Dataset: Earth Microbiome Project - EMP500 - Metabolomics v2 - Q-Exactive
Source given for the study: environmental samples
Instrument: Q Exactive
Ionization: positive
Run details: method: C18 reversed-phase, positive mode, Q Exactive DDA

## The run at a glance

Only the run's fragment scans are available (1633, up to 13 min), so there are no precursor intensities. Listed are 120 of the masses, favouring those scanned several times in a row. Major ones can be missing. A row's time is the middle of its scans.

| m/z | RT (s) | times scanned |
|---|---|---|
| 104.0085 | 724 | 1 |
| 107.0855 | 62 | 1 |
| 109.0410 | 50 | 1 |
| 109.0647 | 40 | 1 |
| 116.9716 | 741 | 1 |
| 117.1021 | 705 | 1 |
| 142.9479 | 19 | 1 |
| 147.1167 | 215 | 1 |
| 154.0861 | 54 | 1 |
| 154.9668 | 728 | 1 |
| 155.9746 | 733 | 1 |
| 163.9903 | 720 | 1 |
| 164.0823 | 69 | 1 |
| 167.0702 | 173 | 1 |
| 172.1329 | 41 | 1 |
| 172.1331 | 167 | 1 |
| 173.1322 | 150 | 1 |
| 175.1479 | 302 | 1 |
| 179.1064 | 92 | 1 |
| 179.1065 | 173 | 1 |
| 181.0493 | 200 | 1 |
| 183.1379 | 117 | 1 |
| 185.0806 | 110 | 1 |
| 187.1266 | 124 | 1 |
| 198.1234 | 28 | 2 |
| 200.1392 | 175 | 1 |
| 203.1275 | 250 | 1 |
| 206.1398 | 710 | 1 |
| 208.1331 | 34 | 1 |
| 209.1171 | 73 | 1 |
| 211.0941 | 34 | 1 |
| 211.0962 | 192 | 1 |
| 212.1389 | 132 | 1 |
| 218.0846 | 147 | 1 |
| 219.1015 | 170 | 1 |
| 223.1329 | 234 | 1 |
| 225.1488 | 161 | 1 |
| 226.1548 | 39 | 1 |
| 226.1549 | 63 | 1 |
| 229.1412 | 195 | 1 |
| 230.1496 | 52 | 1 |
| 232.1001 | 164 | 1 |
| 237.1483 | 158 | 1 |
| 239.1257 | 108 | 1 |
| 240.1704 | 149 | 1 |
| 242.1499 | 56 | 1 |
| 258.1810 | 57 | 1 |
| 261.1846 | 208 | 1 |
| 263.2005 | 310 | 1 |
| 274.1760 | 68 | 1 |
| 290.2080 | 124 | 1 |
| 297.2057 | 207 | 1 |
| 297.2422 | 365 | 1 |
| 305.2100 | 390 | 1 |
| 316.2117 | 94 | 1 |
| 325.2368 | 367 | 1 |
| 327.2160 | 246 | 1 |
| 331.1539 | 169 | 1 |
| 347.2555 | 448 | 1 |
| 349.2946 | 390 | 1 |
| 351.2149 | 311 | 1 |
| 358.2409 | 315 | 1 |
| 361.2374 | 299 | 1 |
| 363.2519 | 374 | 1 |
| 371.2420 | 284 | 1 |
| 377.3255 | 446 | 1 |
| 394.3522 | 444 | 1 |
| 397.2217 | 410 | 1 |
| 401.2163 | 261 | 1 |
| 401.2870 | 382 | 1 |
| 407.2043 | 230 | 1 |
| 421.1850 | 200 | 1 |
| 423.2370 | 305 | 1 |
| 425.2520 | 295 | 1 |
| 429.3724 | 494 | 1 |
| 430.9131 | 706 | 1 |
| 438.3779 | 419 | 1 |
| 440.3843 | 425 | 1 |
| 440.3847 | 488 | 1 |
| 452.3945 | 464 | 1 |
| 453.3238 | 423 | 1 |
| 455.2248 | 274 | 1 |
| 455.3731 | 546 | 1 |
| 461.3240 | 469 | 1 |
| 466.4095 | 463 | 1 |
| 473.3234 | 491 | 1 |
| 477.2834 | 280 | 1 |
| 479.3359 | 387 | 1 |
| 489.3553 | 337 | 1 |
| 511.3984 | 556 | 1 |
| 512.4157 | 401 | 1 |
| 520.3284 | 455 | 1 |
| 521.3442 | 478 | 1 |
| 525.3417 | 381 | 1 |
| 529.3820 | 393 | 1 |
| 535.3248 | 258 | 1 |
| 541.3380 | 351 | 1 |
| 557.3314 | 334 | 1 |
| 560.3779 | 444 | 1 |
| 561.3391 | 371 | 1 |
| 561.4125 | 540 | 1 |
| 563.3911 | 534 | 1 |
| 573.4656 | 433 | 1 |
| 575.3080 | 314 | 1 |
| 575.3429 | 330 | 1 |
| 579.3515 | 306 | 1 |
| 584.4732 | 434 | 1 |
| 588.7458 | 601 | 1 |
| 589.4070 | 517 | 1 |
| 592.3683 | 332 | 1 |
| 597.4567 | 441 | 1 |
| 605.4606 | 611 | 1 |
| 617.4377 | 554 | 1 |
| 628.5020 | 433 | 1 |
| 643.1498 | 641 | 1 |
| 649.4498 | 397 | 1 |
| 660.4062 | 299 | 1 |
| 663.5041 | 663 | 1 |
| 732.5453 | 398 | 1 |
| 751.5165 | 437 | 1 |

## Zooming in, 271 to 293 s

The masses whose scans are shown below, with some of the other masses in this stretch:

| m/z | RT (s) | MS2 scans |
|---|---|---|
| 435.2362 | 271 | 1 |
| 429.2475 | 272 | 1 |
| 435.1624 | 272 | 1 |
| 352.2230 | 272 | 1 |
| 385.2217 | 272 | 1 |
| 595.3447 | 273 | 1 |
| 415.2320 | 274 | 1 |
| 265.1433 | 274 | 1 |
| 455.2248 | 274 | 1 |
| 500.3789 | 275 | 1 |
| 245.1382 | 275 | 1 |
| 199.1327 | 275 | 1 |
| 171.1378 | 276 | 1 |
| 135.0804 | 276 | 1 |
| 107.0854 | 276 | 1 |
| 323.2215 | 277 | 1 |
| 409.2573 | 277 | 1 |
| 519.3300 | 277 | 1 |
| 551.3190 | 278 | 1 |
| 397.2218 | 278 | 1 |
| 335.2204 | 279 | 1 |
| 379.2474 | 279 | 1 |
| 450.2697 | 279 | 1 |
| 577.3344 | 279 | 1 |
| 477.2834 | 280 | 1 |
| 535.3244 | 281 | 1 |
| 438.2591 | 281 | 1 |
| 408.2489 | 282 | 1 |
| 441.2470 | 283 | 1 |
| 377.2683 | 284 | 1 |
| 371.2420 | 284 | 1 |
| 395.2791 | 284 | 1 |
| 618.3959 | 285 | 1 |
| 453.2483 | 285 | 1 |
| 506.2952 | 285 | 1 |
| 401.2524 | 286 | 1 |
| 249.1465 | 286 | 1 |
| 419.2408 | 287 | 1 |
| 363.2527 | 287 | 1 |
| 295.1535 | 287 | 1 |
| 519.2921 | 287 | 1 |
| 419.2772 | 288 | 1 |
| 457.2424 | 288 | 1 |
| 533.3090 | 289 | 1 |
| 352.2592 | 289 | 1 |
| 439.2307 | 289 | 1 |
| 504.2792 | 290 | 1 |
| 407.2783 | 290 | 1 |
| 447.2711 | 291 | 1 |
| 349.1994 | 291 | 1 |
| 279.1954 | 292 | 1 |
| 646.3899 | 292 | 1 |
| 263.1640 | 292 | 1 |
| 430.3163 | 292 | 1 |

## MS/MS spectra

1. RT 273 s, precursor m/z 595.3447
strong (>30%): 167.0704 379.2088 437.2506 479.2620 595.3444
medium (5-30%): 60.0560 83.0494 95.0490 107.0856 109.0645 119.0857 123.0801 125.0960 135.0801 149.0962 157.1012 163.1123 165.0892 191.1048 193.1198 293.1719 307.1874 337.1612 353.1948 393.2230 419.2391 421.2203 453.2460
Tentative composition C30H52NaO10+. This ion alone may not settle the call. (p = 0.64).
Assigned peaks: m/z 595.3444 C30H52NaO10+ precursor; m/z 479.2620 C24H40NaO8+; m/z 453.2460 C22H38NaO8+; m/z 437.2506 C22H38NaO7+; m/z 421.2203 C21H34NaO7+; m/z 419.2391 C22H36NaO6+; m/z 379.2088 C19H32NaO6+; m/z 353.1948 C19H29O6+; m/z 337.1612 C16H26NaO6+; m/z 307.1874 C16H28NaO4+; m/z 293.1719 C15H26NaO4+; m/z 193.1198 C10H18NaO2+; m/z 191.1048 C10H16NaO2+; m/z 167.0704 C9H11O3+; m/z 165.0892 C8H14NaO2+; m/z 163.1123 C11H15O+; m/z 157.1012 C12H13+; m/z 149.0962 C10H13O+; m/z 135.0801 C9H11O+; m/z 123.0801 C8H11O+; m/z 119.0857 C9H11+; m/z 109.0645 C7H9O+; m/z 107.0856 C8H11+; m/z 95.0490 C6H7O+; m/z 83.0494 C5H7O+

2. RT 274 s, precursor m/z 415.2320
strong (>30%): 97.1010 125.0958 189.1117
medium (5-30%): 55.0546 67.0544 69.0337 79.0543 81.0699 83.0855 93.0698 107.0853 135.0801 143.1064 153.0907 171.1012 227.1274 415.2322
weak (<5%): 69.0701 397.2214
The ion is C21H35O8+. (p = 0.94).
Assigned peaks: m/z 415.2322 C21H35O8+ precursor; m/z 397.2214 C21H33O7+; m/z 227.1274 C12H19O4+; m/z 189.1117 C9H17O4+; m/z 171.1012 C9H15O3+; m/z 153.0907 C9H13O2+; m/z 143.1064 C8H15O2+; m/z 135.0801 C9H11O+; m/z 107.0853 C8H11+; m/z 97.1010 C7H13+; m/z 93.0698 C7H9+; m/z 83.0855 C6H11+; m/z 81.0699 C6H9+; m/z 79.0543 C6H7+; m/z 69.0701 C5H9+; m/z 69.0337 C4H5O+; m/z 67.0544 C5H7+; m/z 55.0546 C4H7+

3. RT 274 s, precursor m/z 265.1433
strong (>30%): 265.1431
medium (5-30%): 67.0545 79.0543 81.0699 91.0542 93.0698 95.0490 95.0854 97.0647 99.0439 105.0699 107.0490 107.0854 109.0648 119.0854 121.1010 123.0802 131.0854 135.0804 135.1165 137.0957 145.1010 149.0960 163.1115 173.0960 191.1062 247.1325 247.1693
The ion is C15H21O4+. (p = 0.99).
Assigned peaks: m/z 265.1431 C15H21O4+ precursor; m/z 247.1325 C15H19O3+; m/z 191.1062 C12H15O2+; m/z 173.0960 C12H13O+; m/z 163.1115 C11H15O+; m/z 149.0960 C10H13O+; m/z 145.1010 C11H13+; m/z 137.0957 C9H13O+; m/z 135.1165 C10H15+; m/z 135.0804 C9H11O+; m/z 131.0854 C10H11+; m/z 123.0802 C8H11O+; m/z 121.1010 C9H13+; m/z 119.0854 C9H11+; m/z 109.0648 C7H9O+; m/z 107.0854 C8H11+; m/z 107.0490 C7H7O+; m/z 105.0699 C8H9+; m/z 99.0439 C5H7O2+; m/z 97.0647 C6H9O+; m/z 95.0854 C7H11+; m/z 95.0490 C6H7O+; m/z 93.0698 C7H9+; m/z 91.0542 C7H7+; m/z 81.0699 C6H9+; m/z 79.0543 C6H7+; m/z 67.0545 C5H7+

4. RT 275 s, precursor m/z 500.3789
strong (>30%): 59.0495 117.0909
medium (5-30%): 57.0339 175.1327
Likely PPG (8), CC(O)COC(C)COC(C)COC(C)COC(C)COC(C)COC(C)COC(C)CO (C24H50O9, [M+NH4]+). (p = 0.72). Likely class: Organooxygen compounds.
Assigned peaks: m/z 175.1327 C9H19O3+; m/z 117.0909 C6H13O2+; m/z 59.0495 C3H7O+; m/z 57.0339 C3H5O+
Chance of each structure for C24H50O9 [M+NH4]+: PPG (8), CC(O)COC(C)COC(C)COC(C)COC(C)COC(C)COC(C)COC(C)CO 0.72; CC(O)COC(C)COC(C)COC(C)COCC(C)OCC(C)OCC(C)OCC(C)O 0.06; other 0.22

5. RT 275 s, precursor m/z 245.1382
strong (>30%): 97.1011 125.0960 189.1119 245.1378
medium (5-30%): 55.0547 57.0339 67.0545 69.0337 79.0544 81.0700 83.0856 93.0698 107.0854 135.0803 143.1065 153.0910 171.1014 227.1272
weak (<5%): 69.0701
The ion is C12H21O5+. (p = 1.00).
Assigned peaks: m/z 245.1378 C12H21O5+ precursor; m/z 227.1272 C12H19O4+; m/z 189.1119 C9H17O4+; m/z 171.1014 C9H15O3+; m/z 153.0910 C9H13O2+; m/z 143.1065 C8H15O2+; m/z 135.0803 C9H11O+; m/z 107.0854 C8H11+; m/z 97.1011 C7H13+; m/z 93.0698 C7H9+; m/z 83.0856 C6H11+; m/z 81.0700 C6H9+; m/z 79.0544 C6H7+; m/z 69.0701 C5H9+; m/z 69.0337 C4H5O+; m/z 67.0545 C5H7+; m/z 57.0339 C3H5O+; m/z 55.0547 C4H7+

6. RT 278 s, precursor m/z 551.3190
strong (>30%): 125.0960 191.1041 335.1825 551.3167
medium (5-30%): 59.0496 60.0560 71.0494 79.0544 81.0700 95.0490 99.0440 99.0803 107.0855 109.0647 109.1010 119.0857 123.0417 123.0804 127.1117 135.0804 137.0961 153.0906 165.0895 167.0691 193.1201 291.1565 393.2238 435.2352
Ranked ion formulas (unconfirmed): C28H48NaO9+ 0.10. Small ions: 137.0961 C9H13O+, 135.0804 C9H11O+, 127.1117 C8H15O+, 123.0804 C8H11O+, 119.0857 C9H11+, 109.1010 C8H13+, 109.0647 C7H9O+, 107.0855 C8H11+, 99.0803 C6H11O+, 99.0440 C5H7O2+, 95.0490 C6H7O+, 81.0700 C6H9+, 79.0544 C6H7+, 71.0494 C4H7O+, 59.0496 C3H7O+.

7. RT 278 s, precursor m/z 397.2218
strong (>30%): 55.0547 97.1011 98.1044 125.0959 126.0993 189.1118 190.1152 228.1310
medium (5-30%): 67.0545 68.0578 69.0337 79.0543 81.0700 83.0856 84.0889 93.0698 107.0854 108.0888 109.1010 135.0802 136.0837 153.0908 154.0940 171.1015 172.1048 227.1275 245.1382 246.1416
Tentative composition C21H33O7+. (p = 0.77).
Assigned peaks: m/z 245.1382 C12H21O5+; m/z 227.1275 C12H19O4+; m/z 189.1118 C9H17O4+; m/z 171.1015 C9H15O3+; m/z 153.0908 C9H13O2+; m/z 135.0802 C9H11O+; m/z 109.1010 C8H13+; m/z 107.0854 C8H11+; m/z 97.1011 C7H13+; m/z 93.0698 C7H9+; m/z 83.0856 C6H11+; m/z 81.0700 C6H9+; m/z 79.0543 C6H7+; m/z 69.0337 C4H5O+; m/z 67.0545 C5H7+; m/z 55.0547 C4H7+

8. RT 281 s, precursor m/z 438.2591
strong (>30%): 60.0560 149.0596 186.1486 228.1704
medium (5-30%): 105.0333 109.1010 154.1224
Tentative composition C22H36N3O6+. (p = 0.51).
Assigned peaks: m/z 228.1704 C11H22N3O2+; m/z 186.1486 C10H20NO2+; m/z 154.1224 C9H16NO+; m/z 149.0596 C9H9O2+; m/z 109.1010 C8H13+; m/z 105.0333 C7H5O+

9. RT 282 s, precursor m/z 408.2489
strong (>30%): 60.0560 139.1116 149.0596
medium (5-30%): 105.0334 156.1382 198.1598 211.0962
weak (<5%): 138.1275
Tentative composition C21H34N3O5+. (p = 0.63).
Assigned peaks: m/z 211.0962 C11H15O4+; m/z 198.1598 C10H20N3O+; m/z 156.1382 C9H18NO+; m/z 149.0596 C9H9O2+; m/z 139.1116 C9H15O+; m/z 138.1275 C9H16N+; m/z 105.0334 C7H5O+

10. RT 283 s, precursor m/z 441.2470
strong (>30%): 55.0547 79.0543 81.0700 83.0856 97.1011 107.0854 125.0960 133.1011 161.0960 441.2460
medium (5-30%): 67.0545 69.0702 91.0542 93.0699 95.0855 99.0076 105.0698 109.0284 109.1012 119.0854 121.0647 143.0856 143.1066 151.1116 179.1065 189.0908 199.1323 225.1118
Tentative composition C21H38NaO8+. This ion alone may not settle the call. (p = 0.51).
Assigned peaks: m/z 441.2460 C21H38NaO8+ precursor; m/z 225.1118 C12H17O4+; m/z 199.1323 C11H19O3+; m/z 189.0908 C12H13O2+; m/z 179.1065 C11H15O2+; m/z 161.0960 C11H13O+; m/z 151.1116 C10H15O+; m/z 143.1066 C8H15O2+; m/z 143.0856 C11H11+; m/z 133.1011 C10H13+; m/z 121.0647 C8H9O+; m/z 119.0854 C9H11+; m/z 109.1012 C8H13+; m/z 109.0284 C6H5O2+; m/z 107.0854 C8H11+; m/z 105.0698 C8H9+; m/z 99.0076 C4H3O3+; m/z 97.1011 C7H13+; m/z 95.0855 C7H11+; m/z 93.0699 C7H9+; m/z 91.0542 C7H7+; m/z 83.0856 C6H11+; m/z 81.0700 C6H9+; m/z 79.0543 C6H7+; m/z 69.0702 C5H9+; m/z 67.0545 C5H7+; m/z 55.0547 C4H7+

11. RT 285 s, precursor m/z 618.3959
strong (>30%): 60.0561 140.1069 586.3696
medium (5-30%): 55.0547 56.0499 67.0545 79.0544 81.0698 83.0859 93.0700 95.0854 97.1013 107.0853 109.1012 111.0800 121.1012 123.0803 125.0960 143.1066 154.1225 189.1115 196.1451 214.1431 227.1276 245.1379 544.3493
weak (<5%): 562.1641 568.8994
Ranked ion formulas (unconfirmed): C30H56N3O10+ 0.14. Precursor loses CH4O to 586.3696. Small ions: 154.1225 C9H16NO+, 143.1066 C8H15O2+, 140.1069 C8H14NO+, 123.0803 C8H11O+, 121.1012 C9H13+, 111.0800 C7H11O+, 109.1012 C8H13+, 107.0853 C8H11+, 97.1013 C7H13+, 95.0854 C7H11+, 93.0700 C7H9+, 83.0859 C6H11+, 81.0698 C6H9+, 79.0544 C6H7+, 67.0545 C5H7+, 56.0499 C3H6N+.

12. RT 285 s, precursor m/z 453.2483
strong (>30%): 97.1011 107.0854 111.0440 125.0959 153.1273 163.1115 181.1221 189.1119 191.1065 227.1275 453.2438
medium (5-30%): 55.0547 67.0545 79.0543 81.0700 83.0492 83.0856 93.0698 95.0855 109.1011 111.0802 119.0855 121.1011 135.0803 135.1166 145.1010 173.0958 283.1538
Possibly a dimer of the ion at 227.1275. Ranked ion formulas (unconfirmed): C24H37O8+ 0.76. Under C24H37O8+: peaks explained: 283.1538 C15H23O5+, 227.1275 C12H19O4+, 191.1065 C12H15O2+, 189.1119 C9H17O4+, 181.1221 C11H17O2+, 173.0958 C12H13O+, 163.1115 C11H15O+, 153.1273 C10H17O+, 145.1010 C11H13+, 135.1166 C10H15+, 135.0803 C9H11O+, 121.1011 C9H13+, 119.0855 C9H11+, 111.0802 C7H11O+, 111.0440 C6H7O2+, 109.1011 C8H13+, 107.0854 C8H11+, 97.1011 C7H13+, 95.0855 C7H11+, 93.0698 C7H9+, 83.0856 C6H11+, 83.0492 C5H7O+, 81.0700 C6H9+, 79.0543 C6H7+, 67.0545 C5H7+, 55.0547 C4H7+.

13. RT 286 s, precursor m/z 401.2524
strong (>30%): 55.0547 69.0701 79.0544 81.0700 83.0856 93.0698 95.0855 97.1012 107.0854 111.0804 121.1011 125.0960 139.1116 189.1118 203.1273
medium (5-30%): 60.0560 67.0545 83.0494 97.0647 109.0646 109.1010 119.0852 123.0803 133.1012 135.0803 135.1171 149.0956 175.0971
C21H37O7+; most likely C21H36O7 as [M+H]+. No structure assigned. (p = 0.77).
Assigned peaks: m/z 203.1273 C10H19O4+; m/z 189.1118 C9H17O4+; m/z 175.0971 C8H15O4+; m/z 149.0956 C10H13O+; m/z 139.1116 C9H15O+; m/z 135.1171 C10H15+; m/z 135.0803 C9H11O+; m/z 133.1012 C10H13+; m/z 123.0803 C8H11O+; m/z 121.1011 C9H13+; m/z 119.0852 C9H11+; m/z 111.0804 C7H11O+; m/z 109.1010 C8H13+; m/z 109.0646 C7H9O+; m/z 107.0854 C8H11+; m/z 97.1012 C7H13+; m/z 97.0647 C6H9O+; m/z 95.0855 C7H11+; m/z 93.0698 C7H9+; m/z 83.0856 C6H11+; m/z 83.0494 C5H7O+; m/z 81.0700 C6H9+; m/z 79.0544 C6H7+; m/z 69.0701 C5H9+; m/z 67.0545 C5H7+; m/z 55.0547 C4H7+
Chance of each structure for C21H36O7 [M+H]+: Bonactin, CCC(O)CC1CCC(C(C)C(=O)OC(C)CC2CCC(C(C)C(=O)O)O2)O1 0.10; other 0.90

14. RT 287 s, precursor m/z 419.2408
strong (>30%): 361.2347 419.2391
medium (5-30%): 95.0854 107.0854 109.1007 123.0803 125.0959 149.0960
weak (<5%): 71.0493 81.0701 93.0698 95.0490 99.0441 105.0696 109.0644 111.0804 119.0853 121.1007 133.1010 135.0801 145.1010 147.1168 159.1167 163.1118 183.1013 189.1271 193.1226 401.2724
C22H36NaO6+; most likely C22H36O6 as [M+Na]+. No structure assigned. (p = 0.79).
Assigned peaks: m/z 419.2391 C22H36NaO6+ precursor; m/z 361.2347 C20H34NaO4+; m/z 193.1226 C12H17O2+; m/z 189.1271 C13H17O+; m/z 183.1013 C10H15O3+; m/z 163.1118 C11H15O+; m/z 159.1167 C12H15+; m/z 149.0960 C10H13O+; m/z 147.1168 C11H15+; m/z 145.1010 C11H13+; m/z 135.0801 C9H11O+; m/z 133.1010 C10H13+; m/z 123.0803 C8H11O+; m/z 121.1007 C9H13+; m/z 119.0853 C9H11+; m/z 111.0804 C7H11O+; m/z 109.1007 C8H13+; m/z 109.0644 C7H9O+; m/z 107.0854 C8H11+; m/z 105.0696 C8H9+; m/z 99.0441 C5H7O2+; m/z 95.0854 C7H11+; m/z 95.0490 C6H7O+; m/z 93.0698 C7H9+; m/z 81.0701 C6H9+; m/z 71.0493 C4H7O+
Chance of each structure for C22H36O6 [M+Na]+: 10-Hydroxy-18-methoxybetaenone, CCC(C)C1C(C)(O)C(=O)C2(O)CC(C)(O)CC(C)C2C1(C)C(=O)C=COC 0.07; CCC1OC(=O)C(C)C(O)C(C)C2OC3(OC1(C)C=C3C)C(C)CC2(C)OC 0.06; other 0.87

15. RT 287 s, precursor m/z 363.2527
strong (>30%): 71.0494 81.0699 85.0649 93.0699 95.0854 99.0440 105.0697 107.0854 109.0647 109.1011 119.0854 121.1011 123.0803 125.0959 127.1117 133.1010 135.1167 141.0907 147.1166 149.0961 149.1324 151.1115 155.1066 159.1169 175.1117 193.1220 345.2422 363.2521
The ion is C22H35O4+. (p = 1.00). Likely class: Prenol lipids.
Assigned peaks: m/z 363.2521 C22H35O4+ precursor; m/z 345.2422 C22H33O3+; m/z 193.1220 C12H17O2+; m/z 175.1117 C12H15O+; m/z 159.1169 C12H15+; m/z 155.1066 C9H15O2+; m/z 151.1115 C10H15O+; m/z 149.1324 C11H17+; m/z 149.0961 C10H13O+; m/z 147.1166 C11H15+; m/z 141.0907 C8H13O2+; m/z 135.1167 C10H15+; m/z 133.1010 C10H13+; m/z 127.1117 C8H15O+; m/z 123.0803 C8H11O+; m/z 121.1011 C9H13+; m/z 119.0854 C9H11+; m/z 109.1011 C8H13+; m/z 109.0647 C7H9O+; m/z 107.0854 C8H11+; m/z 105.0697 C8H9+; m/z 99.0440 C5H7O2+; m/z 95.0854 C7H11+; m/z 93.0699 C7H9+; m/z 85.0649 C5H9O+; m/z 81.0699 C6H9+; m/z 71.0494 C4H7O+

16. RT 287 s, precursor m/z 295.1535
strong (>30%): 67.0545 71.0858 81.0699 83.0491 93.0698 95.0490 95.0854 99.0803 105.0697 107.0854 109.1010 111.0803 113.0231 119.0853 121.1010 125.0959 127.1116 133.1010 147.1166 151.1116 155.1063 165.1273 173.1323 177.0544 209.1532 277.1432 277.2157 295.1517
The ion is C16H23O5+. This scan alone may not settle the call. (p = 0.97).
Assigned peaks: m/z 295.1517 C16H23O5+ precursor; m/z 277.1432 C16H21O4+; m/z 209.1532 C13H21O2+; m/z 177.0544 C10H9O3+; m/z 173.1323 C13H17+; m/z 165.1273 C11H17O+; m/z 155.1063 C9H15O2+; m/z 151.1116 C10H15O+; m/z 147.1166 C11H15+; m/z 133.1010 C10H13+; m/z 127.1116 C8H15O+; m/z 121.1010 C9H13+; m/z 119.0853 C9H11+; m/z 113.0231 C5H5O3+; m/z 111.0803 C7H11O+; m/z 109.1010 C8H13+; m/z 107.0854 C8H11+; m/z 105.0697 C8H9+; m/z 99.0803 C6H11O+; m/z 95.0854 C7H11+; m/z 95.0490 C6H7O+; m/z 93.0698 C7H9+; m/z 83.0491 C5H7O+; m/z 81.0699 C6H9+; m/z 71.0858 C5H11+; m/z 67.0545 C5H7+

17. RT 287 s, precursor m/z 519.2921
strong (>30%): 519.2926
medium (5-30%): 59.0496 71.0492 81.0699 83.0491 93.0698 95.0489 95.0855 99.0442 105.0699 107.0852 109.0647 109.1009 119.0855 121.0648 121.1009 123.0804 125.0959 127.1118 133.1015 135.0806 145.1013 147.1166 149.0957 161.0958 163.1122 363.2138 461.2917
C27H44NaO8+; most likely C27H44O8 as [M+Na]+. No structure assigned. (p = 0.75).
Assigned peaks: m/z 519.2926 C27H44NaO8+ precursor; m/z 363.2138 C19H32NaO5+; m/z 163.1122 C11H15O+; m/z 161.0958 C11H13O+; m/z 149.0957 C10H13O+; m/z 147.1166 C11H15+; m/z 145.1013 C11H13+; m/z 135.0806 C9H11O+; m/z 133.1015 C10H13+; m/z 127.1118 C8H15O+; m/z 123.0804 C8H11O+; m/z 121.1009 C9H13+; m/z 121.0648 C8H9O+; m/z 119.0855 C9H11+; m/z 109.1009 C8H13+; m/z 109.0647 C7H9O+; m/z 107.0852 C8H11+; m/z 105.0699 C8H9+; m/z 99.0442 C5H7O2+; m/z 95.0855 C7H11+; m/z 95.0489 C6H7O+; m/z 93.0698 C7H9+; m/z 83.0491 C5H7O+; m/z 81.0699 C6H9+; m/z 71.0492 C4H7O+; m/z 59.0496 C3H7O+
Chance of each structure for C27H44O8 [M+Na]+: muristerone a, CC(C)CCC(O)C(C)(O)C1CCC2(O)C3=CC(=O)C4(O)CC(O)C(O)CC4(C)C3C(O)CC12C 0.07; CC(C)(O)CCC(O)C(C)(O)C1CCC2(O)C3=CC(=O)C4(O)CC(O)C(O)CC4(C)C3CCC12C 0.06; Turkesterone, CC(C)(O)CCC(O)C(C)(O)C1CCC2(O)C3=CC(=O)C4CC(O)C(O)CC4(C)C3C(O)CC12C 0.06; other 0.81

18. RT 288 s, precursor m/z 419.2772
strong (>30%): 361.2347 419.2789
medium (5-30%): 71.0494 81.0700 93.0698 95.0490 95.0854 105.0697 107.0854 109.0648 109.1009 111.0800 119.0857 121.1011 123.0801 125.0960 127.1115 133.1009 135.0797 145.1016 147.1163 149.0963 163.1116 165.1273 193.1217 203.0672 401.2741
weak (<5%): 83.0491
Small ions: 165.1273 C11H17O+, 163.1116 C11H15O+, 149.0963 C10H13O+, 147.1163 C11H15+, 133.1009 C10H13+, 127.1115 C8H15O+, 123.0801 C8H11O+, 121.1011 C9H13+, 119.0857 C9H11+, 111.0800 C7H11O+, 109.1009 C8H13+, 109.0648 C7H9O+, 107.0854 C8H11+, 105.0697 C8H9+, 95.0854 C7H11+, 95.0490 C6H7O+, 93.0698 C7H9+, 83.0491 C5H7O+, 81.0700 C6H9+, 71.0494 C4H7O+.

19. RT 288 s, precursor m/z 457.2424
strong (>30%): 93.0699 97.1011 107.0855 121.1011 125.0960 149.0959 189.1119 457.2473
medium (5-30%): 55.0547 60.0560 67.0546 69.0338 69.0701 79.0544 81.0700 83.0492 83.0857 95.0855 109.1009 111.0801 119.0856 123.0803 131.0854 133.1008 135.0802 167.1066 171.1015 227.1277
Tentative composition C23H37O9+. (p = 0.56).
Assigned peaks: m/z 457.2473 C23H37O9+ precursor; m/z 227.1277 C12H19O4+; m/z 189.1119 C9H17O4+; m/z 171.1015 C9H15O3+; m/z 167.1066 C10H15O2+; m/z 149.0959 C10H13O+; m/z 135.0802 C9H11O+; m/z 133.1008 C10H13+; m/z 131.0854 C10H11+; m/z 123.0803 C8H11O+; m/z 121.1011 C9H13+; m/z 119.0856 C9H11+; m/z 111.0801 C7H11O+; m/z 109.1009 C8H13+; m/z 107.0855 C8H11+; m/z 97.1011 C7H13+; m/z 95.0855 C7H11+; m/z 93.0699 C7H9+; m/z 83.0857 C6H11+; m/z 83.0492 C5H7O+; m/z 81.0700 C6H9+; m/z 79.0544 C6H7+; m/z 69.0701 C5H9+; m/z 69.0338 C4H5O+; m/z 67.0546 C5H7+; m/z 55.0547 C4H7+

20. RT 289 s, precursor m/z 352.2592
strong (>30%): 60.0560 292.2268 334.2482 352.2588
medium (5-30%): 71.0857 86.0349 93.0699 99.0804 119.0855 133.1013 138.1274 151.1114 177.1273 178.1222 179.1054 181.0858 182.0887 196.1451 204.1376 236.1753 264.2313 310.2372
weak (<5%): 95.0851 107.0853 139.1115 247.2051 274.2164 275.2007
C19H34N3O3+; most likely C19H33N3O3 as [M+H]+. No structure assigned. (p = 0.84).
Assigned peaks: m/z 352.2588 C19H34N3O3+ precursor; m/z 334.2482 C19H32N3O2+; m/z 310.2372 C18H32NO3+; m/z 292.2268 C18H30NO2+; m/z 275.2007 C18H27O2+; m/z 274.2164 C18H28NO+; m/z 264.2313 C17H30NO+; m/z 247.2051 C17H27O+; m/z 236.1753 C13H22N3O+; m/z 204.1376 C13H18NO+; m/z 196.1451 C10H18N3O+; m/z 181.0858 C10H13O3+; m/z 179.1054 C9H13N3O+•; m/z 178.1222 C11H16NO+; m/z 177.1273 C12H17O+; m/z 151.1114 C10H15O+; m/z 139.1115 C9H15O+; m/z 138.1274 C9H16N+; m/z 133.1013 C10H13+; m/z 119.0855 C9H11+; m/z 107.0853 C8H11+; m/z 99.0804 C6H11O+; m/z 95.0851 C7H11+; m/z 93.0699 C7H9+; m/z 71.0857 C5H11+

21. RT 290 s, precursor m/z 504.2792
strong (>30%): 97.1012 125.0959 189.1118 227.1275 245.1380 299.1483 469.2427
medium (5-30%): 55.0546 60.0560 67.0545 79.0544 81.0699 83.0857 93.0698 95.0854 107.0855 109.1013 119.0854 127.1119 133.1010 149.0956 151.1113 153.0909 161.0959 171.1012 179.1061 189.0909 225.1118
Ranked ion formulas (unconfirmed): C24H42NO10+ 0.74. Top candidate: [M+NH4]+ of C24H38O10. Under C24H42NO10+: peaks explained: 469.2427 C24H37O9+, 299.1483 C15H23O6+, 245.1380 C12H21O5+, 227.1275 C12H19O4+, 225.1118 C12H17O4+, 189.1118 C9H17O4+, 189.0909 C12H13O2+, 179.1061 C11H15O2+, 171.1012 C9H15O3+, 161.0959 C11H13O+, 153.0909 C9H13O2+, 151.1113 C10H15O+, 149.0956 C10H13O+, 133.1010 C10H13+, 127.1119 C8H15O+, 119.0854 C9H11+, 109.1013 C8H13+, 107.0855 C8H11+, 97.1012 C7H13+, 95.0854 C7H11+, 93.0698 C7H9+, 83.0857 C6H11+, 81.0699 C6H9+, 79.0544 C6H7+, 67.0545 C5H7+, 55.0546 C4H7+. Precursor loses H2O + NH3 to 469.2427.

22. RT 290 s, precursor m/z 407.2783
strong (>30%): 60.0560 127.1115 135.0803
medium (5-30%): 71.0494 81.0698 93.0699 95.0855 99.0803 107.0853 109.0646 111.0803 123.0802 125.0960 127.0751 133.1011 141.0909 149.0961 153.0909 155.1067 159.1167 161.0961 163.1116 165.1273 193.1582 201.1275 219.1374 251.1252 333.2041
C24H39O5+; most likely C24H38O5 as [M+H]+. No structure assigned. (p = 0.82).
Assigned peaks: m/z 219.1374 C14H19O2+; m/z 201.1275 C14H17O+; m/z 193.1582 C13H21O+; m/z 165.1273 C11H17O+; m/z 163.1116 C11H15O+; m/z 161.0961 C11H13O+; m/z 159.1167 C12H15+; m/z 155.1067 C9H15O2+; m/z 153.0909 C9H13O2+; m/z 149.0961 C10H13O+; m/z 141.0909 C8H13O2+; m/z 135.0803 C9H11O+; m/z 133.1011 C10H13+; m/z 127.1115 C8H15O+; m/z 127.0751 C7H11O2+; m/z 123.0802 C8H11O+; m/z 111.0803 C7H11O+; m/z 109.0646 C7H9O+; m/z 107.0853 C8H11+; m/z 99.0803 C6H11O+; m/z 95.0855 C7H11+; m/z 93.0699 C7H9+; m/z 81.0698 C6H9+; m/z 71.0494 C4H7O+

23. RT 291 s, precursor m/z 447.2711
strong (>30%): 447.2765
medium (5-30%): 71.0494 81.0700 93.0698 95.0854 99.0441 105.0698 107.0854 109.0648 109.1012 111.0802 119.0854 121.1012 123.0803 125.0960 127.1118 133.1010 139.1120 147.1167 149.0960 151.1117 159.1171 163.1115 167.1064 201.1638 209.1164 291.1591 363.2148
Small ions: 167.1064 C10H15O2+, 163.1115 C11H15O+, 159.1171 C12H15+, 151.1117 C10H15O+, 149.0960 C10H13O+, 147.1167 C11H15+, 139.1120 C9H15O+, 133.1010 C10H13+, 127.1118 C8H15O+, 123.0803 C8H11O+, 121.1012 C9H13+, 119.0854 C9H11+, 111.0802 C7H11O+, 109.1012 C8H13+, 109.0648 C7H9O+, 107.0854 C8H11+, 105.0698 C8H9+, 99.0441 C5H7O2+, 95.0854 C7H11+, 93.0698 C7H9+, 81.0700 C6H9+, 71.0494 C4H7O+.

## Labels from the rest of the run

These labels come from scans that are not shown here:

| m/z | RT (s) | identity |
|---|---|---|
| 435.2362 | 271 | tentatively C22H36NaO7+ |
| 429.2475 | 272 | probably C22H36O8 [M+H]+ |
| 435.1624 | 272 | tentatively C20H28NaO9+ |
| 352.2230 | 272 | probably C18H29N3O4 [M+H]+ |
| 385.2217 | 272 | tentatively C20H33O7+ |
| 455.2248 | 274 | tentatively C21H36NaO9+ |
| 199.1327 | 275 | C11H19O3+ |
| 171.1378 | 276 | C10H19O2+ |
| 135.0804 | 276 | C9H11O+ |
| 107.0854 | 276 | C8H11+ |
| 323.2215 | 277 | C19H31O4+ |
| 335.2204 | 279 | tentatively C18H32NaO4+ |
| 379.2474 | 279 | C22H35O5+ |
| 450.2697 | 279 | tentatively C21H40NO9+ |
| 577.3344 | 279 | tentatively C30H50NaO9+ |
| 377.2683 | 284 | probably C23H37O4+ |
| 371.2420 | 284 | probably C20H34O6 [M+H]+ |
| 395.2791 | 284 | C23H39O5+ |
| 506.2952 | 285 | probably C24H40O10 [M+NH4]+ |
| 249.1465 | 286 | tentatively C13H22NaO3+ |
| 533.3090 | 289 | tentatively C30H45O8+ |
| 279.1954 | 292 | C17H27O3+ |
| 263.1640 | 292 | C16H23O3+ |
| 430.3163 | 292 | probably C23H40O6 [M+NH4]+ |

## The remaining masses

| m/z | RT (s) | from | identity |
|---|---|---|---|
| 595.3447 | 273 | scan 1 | tentatively C30H52NaO10+ |
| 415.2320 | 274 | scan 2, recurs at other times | C21H35O8+ (perhaps background, or a peak's tail) |
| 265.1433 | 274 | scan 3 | C15H21O4+ |
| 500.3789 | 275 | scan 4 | likely PPG (8), C24H50O9 [M+NH4]+, usually a lab contaminant |
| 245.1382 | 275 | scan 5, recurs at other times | C12H21O5+ (perhaps background, or a peak's tail) |
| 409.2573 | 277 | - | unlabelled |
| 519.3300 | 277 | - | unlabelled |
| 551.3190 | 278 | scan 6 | unlabelled |
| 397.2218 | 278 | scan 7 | tentatively C21H33O7+ |
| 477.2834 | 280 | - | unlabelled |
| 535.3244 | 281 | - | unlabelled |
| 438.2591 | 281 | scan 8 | tentatively C22H36N3O6+ |
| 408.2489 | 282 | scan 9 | tentatively C21H34N3O5+ |
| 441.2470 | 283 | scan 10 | tentatively C21H38NaO8+ |
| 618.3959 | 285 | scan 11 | unlabelled |
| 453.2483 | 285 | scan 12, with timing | probably [M+H-2H2O]+ of the molecule that gives 506.2952 (C24H40O10) |
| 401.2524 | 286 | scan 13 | probably C21H36O7 [M+H]+ |
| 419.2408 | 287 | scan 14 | probably C22H36O6 [M+Na]+ |
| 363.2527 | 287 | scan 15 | C22H35O4+ |
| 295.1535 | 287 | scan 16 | probably C16H23O5+ |
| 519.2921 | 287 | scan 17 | probably C27H44O8 [M+Na]+ |
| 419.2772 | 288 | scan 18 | unlabelled |
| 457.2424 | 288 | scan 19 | tentatively C23H37O9+ |
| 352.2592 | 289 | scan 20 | probably C19H33N3O3 [M+H]+ |
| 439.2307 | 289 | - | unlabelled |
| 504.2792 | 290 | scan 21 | unlabelled |
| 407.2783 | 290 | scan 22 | probably C24H38O5 [M+H]+ |
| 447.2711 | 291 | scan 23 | unlabelled |
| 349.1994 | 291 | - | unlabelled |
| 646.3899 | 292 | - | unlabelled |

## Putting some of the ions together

- At 285 s, 2 masses probably come from one molecule, C24H40O10: 506.2952 [M+NH4]+ and 453.2483 [M+H-2H2O]+.